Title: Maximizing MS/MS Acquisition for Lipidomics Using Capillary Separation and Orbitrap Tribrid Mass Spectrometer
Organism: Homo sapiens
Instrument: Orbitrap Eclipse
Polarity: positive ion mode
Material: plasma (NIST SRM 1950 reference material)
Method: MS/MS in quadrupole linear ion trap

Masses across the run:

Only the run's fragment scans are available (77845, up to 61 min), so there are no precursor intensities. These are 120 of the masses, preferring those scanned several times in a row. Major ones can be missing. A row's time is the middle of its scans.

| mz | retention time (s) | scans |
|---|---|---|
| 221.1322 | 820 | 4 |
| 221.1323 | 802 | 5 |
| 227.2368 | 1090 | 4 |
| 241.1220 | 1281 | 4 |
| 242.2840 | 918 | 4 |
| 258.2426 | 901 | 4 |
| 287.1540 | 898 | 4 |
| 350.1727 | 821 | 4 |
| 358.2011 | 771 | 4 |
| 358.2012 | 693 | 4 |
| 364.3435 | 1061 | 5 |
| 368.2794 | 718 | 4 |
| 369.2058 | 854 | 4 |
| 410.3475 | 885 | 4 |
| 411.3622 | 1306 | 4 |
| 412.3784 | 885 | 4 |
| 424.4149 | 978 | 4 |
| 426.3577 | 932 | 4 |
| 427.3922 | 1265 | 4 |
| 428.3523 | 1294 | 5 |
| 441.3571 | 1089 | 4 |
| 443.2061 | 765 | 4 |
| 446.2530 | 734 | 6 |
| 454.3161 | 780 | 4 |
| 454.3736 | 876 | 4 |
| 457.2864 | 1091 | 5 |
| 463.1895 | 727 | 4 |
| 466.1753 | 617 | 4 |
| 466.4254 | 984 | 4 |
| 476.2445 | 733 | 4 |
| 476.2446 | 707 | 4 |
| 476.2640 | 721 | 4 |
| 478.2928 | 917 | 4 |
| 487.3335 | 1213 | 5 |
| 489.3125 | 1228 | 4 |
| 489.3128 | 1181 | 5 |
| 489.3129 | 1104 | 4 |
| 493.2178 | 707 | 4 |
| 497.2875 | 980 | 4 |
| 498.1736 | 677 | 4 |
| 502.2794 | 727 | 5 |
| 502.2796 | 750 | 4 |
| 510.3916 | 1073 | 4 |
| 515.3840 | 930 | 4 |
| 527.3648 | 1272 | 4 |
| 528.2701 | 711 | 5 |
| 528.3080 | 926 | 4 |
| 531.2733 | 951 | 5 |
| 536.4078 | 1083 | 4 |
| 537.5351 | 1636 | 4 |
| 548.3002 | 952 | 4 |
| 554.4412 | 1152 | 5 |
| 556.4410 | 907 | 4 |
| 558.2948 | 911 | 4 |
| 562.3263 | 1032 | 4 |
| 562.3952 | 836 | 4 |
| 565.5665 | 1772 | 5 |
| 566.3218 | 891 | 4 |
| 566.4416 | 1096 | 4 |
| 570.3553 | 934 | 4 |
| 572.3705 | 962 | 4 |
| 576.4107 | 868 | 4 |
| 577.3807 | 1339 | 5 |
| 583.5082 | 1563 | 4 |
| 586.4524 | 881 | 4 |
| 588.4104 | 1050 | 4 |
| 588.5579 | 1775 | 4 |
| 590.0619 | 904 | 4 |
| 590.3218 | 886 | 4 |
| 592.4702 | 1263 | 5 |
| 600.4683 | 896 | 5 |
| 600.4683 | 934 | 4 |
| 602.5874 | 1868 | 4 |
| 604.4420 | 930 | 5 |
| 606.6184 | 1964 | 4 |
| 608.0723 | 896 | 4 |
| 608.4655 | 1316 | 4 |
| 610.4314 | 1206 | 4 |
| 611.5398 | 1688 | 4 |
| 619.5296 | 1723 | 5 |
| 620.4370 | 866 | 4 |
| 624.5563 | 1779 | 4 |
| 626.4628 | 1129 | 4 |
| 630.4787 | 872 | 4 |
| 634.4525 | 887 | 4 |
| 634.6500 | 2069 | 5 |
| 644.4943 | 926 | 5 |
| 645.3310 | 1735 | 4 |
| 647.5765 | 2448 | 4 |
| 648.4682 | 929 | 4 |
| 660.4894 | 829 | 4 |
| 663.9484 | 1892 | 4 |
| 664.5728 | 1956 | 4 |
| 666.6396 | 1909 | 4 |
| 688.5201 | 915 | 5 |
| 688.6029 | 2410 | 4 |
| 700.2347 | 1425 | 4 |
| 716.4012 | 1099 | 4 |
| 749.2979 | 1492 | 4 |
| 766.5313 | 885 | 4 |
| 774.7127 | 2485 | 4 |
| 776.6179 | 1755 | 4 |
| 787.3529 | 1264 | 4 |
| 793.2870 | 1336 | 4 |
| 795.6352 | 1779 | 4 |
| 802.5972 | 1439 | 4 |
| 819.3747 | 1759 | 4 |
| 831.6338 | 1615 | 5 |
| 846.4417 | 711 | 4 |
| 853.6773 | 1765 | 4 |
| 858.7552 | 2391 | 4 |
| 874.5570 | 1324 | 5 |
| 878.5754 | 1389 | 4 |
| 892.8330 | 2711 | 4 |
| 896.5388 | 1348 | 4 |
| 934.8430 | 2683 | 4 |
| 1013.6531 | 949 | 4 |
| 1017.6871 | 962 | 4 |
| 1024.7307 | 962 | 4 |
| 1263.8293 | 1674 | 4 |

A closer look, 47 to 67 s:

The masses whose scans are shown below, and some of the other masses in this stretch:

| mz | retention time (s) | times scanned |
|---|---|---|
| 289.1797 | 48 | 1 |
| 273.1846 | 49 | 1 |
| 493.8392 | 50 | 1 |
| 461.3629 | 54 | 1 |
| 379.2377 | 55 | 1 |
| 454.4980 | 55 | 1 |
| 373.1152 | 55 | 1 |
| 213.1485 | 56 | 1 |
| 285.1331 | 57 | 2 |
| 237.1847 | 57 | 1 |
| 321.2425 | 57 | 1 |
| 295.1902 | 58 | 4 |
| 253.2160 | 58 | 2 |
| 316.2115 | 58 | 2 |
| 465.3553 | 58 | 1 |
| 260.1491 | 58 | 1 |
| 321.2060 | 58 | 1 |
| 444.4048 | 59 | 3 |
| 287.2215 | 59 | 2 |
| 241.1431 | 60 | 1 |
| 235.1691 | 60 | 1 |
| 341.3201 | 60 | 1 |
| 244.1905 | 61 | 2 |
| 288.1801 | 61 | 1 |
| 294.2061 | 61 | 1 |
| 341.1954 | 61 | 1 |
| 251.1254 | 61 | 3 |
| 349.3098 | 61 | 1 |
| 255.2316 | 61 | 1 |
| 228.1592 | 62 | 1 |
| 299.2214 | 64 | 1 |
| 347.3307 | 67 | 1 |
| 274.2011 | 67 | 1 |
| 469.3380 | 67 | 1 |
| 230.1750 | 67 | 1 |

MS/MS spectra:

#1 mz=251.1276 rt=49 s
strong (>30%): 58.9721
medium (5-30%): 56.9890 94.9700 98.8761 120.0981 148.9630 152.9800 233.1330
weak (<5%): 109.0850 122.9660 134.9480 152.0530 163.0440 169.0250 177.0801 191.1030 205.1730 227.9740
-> Composition C14H19O4+; not identified further. This scan alone may not settle the call. Some main peaks are unassigned, so the spectrum may be mixed.

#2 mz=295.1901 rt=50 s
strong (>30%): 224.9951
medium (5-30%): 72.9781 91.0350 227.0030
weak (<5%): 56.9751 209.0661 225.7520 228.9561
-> Likely siloxane background ion. This scan alone may not settle the call.

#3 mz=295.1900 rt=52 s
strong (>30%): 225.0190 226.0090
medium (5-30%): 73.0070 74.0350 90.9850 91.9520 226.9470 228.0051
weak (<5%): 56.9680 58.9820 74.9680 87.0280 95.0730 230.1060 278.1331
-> Likely siloxane background ion. This scan alone may not settle the call.

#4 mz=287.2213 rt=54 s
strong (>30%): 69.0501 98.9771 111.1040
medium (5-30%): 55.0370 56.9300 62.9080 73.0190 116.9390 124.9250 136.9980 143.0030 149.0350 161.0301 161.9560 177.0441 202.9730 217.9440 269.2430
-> Ion formula probably C16H31O4+. This scan alone may not settle the call. Some main peaks are unassigned, so the spectrum may be mixed.

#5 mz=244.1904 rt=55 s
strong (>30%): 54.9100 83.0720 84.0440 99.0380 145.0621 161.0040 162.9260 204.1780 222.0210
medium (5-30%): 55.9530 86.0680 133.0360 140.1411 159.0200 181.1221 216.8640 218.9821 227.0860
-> Ion formula probably C13H26NO3+. Some main peaks are unassigned, so the spectrum may be mixed.

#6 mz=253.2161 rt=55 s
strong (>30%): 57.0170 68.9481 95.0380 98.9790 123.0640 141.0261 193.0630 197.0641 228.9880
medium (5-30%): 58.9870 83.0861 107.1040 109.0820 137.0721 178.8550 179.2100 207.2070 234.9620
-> Ion formula probably C16H29O2+. Some main peaks are unassigned, so the spectrum may be mixed.

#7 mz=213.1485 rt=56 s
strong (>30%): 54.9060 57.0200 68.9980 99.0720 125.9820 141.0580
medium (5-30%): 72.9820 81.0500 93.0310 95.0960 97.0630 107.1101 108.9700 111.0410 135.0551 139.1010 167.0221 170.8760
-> Ion formula probably C12H21O3+. The call may need more than this one scan. Some main peaks are unassigned, so the spectrum may be mixed.

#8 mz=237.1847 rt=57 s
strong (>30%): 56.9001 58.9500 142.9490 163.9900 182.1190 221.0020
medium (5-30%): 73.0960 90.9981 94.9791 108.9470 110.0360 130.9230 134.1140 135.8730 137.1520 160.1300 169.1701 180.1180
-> Ion formula probably C15H25O2+. Some main peaks are unassigned, so the spectrum may be mixed.

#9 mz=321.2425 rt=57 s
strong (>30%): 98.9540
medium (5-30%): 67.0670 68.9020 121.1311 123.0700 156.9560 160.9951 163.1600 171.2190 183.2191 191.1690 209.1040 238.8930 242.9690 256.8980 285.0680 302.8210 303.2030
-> Ion formula probably C20H33O3+. Some main peaks are unassigned, so the spectrum may be mixed.

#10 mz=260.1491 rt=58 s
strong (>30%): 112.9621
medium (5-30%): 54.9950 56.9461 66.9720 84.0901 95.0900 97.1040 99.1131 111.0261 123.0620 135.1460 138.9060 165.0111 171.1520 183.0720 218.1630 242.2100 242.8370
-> Ion formula probably C12H22NO5+. This scan alone may not settle the call. Some main peaks are unassigned, so the spectrum may be mixed.

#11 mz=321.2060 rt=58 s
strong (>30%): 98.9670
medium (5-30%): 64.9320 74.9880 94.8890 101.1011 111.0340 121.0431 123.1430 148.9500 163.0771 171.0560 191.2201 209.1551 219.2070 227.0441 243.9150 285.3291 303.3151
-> Ion formula probably C19H29O4+. This scan alone may not settle the call. Some main peaks are unassigned, so the spectrum may be mixed.

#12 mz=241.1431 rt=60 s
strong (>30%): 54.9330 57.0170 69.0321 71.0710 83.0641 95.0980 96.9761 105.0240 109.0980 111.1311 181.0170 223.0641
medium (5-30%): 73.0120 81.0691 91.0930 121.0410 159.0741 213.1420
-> No confident match or formula.

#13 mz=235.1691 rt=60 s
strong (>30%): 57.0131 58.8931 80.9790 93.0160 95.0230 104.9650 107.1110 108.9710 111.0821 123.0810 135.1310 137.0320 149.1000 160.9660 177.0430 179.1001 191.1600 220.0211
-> Ion formula probably C15H23O2+. This scan alone may not settle the call. Some main peaks are unassigned, so the spectrum may be mixed.

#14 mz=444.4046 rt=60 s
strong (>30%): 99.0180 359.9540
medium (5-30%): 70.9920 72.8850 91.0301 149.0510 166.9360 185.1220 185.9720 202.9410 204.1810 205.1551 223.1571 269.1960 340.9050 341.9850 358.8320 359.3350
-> Ion formula probably C26H54NO4+. Some main peaks are unassigned, so the spectrum may be mixed.

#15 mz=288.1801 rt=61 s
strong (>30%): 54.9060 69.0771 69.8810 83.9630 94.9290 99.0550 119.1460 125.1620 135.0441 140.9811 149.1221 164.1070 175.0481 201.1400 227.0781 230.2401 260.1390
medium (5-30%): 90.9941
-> Unassigned.

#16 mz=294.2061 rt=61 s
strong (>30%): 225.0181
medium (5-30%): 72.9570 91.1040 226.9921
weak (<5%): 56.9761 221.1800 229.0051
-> Ion formula probably C17H28NO3+. Some main peaks are unassigned, so the spectrum may be mixed.

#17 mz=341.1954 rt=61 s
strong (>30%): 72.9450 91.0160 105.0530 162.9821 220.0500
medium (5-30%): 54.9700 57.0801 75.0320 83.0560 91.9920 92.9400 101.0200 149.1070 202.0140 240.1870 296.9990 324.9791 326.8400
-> Not annotated.

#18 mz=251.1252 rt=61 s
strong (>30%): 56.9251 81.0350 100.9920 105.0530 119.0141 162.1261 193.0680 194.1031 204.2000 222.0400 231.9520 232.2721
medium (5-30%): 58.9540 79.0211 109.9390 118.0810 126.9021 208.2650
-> Ion formula probably C12H20NaO4+. This scan alone may not settle the call. Some main peaks are unassigned, so the spectrum may be mixed.

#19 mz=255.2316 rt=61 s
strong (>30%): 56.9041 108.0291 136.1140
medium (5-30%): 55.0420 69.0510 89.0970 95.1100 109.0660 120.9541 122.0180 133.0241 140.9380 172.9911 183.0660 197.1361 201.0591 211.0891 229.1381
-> No confident match or formula.

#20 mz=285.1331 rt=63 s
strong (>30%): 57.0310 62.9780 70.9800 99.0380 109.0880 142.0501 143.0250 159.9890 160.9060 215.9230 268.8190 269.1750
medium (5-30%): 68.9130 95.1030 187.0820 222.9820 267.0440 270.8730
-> Ion formula probably C14H21O6+. This ion alone may not settle the call. Some main peaks are unassigned, so the spectrum may be mixed.

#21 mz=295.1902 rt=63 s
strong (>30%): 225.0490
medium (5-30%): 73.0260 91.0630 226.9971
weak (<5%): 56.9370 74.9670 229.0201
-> Likely siloxane background ion. This scan alone may not settle the call.

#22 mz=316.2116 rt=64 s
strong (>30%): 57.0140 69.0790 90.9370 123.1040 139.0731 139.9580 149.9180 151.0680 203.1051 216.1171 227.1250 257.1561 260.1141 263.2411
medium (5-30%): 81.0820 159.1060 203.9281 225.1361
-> Ion formula probably C16H30NO5+. Some main peaks are unassigned, so the spectrum may be mixed.

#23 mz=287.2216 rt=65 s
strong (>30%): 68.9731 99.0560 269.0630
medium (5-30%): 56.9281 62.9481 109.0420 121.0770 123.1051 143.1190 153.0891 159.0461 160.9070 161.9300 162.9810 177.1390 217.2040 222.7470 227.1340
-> Ion formula probably C16H31O4+. This scan alone may not settle the call. Some main peaks are unassigned, so the spectrum may be mixed.

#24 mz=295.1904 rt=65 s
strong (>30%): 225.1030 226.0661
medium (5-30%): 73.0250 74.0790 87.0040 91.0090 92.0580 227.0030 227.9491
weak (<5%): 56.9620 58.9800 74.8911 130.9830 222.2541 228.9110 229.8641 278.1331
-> Likely siloxane background ion. This scan alone may not settle the call.

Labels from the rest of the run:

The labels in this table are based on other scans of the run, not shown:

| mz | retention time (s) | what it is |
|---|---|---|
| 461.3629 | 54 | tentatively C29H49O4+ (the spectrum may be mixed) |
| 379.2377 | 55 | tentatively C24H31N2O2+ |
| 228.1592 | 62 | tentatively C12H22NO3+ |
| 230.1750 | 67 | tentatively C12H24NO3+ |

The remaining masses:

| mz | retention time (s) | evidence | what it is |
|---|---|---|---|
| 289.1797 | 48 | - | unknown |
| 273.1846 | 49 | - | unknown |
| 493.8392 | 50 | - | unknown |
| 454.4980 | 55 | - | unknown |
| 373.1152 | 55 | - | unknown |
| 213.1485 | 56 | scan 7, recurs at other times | tentatively C12H21O3+ (the spectrum may be mixed) (perhaps background, or a peak's tail) |
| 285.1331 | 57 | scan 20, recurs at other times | tentatively C14H21O6+ (the spectrum may be mixed) (perhaps background, or a peak's tail) |
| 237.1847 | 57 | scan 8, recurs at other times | tentatively C15H25O2+ (the spectrum may be mixed) (perhaps background, or a peak's tail) |
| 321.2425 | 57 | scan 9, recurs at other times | tentatively C20H33O3+ (the spectrum may be mixed) (perhaps background, or a peak's tail) |
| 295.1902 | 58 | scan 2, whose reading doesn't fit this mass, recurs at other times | unknown (perhaps background, or a peak's tail) |
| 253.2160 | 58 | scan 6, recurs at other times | tentatively C16H29O2+ (the spectrum may be mixed) (perhaps background, or a peak's tail) |
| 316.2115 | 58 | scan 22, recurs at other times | tentatively C16H30NO5+ (the spectrum may be mixed) (perhaps background, or a peak's tail) |
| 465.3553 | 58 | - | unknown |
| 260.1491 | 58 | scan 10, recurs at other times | tentatively C12H22NO5+ (the spectrum may be mixed) (perhaps background, or a peak's tail) |
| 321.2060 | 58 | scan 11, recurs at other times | tentatively C19H29O4+ (the spectrum may be mixed) (perhaps background, or a peak's tail) |
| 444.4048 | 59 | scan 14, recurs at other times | tentatively C26H54NO4+ (the spectrum may be mixed) (perhaps background, or a peak's tail) |
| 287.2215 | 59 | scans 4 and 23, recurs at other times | tentatively C16H31O4+ (the spectrum may be mixed) (perhaps background, or a peak's tail) |
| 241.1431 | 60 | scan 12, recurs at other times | unknown (perhaps background, or a peak's tail) |
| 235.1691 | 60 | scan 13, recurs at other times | tentatively C15H23O2+ (the spectrum may be mixed) (perhaps background, or a peak's tail) |
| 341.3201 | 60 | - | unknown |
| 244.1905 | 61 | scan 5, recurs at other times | tentatively C13H26NO3+ (the spectrum may be mixed) (perhaps background, or a peak's tail) |
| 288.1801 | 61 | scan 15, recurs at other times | unknown (perhaps background, or a peak's tail) |
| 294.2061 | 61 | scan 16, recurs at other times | tentatively C17H28NO3+ (the spectrum may be mixed) (perhaps background, or a peak's tail) |
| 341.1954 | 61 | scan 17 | unknown |
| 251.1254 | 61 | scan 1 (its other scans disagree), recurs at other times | probably C14H19O4+ (the spectrum may be mixed) (perhaps background, or a peak's tail) |
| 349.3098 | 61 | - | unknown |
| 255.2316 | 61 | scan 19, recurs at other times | unknown (perhaps background, or a peak's tail) |
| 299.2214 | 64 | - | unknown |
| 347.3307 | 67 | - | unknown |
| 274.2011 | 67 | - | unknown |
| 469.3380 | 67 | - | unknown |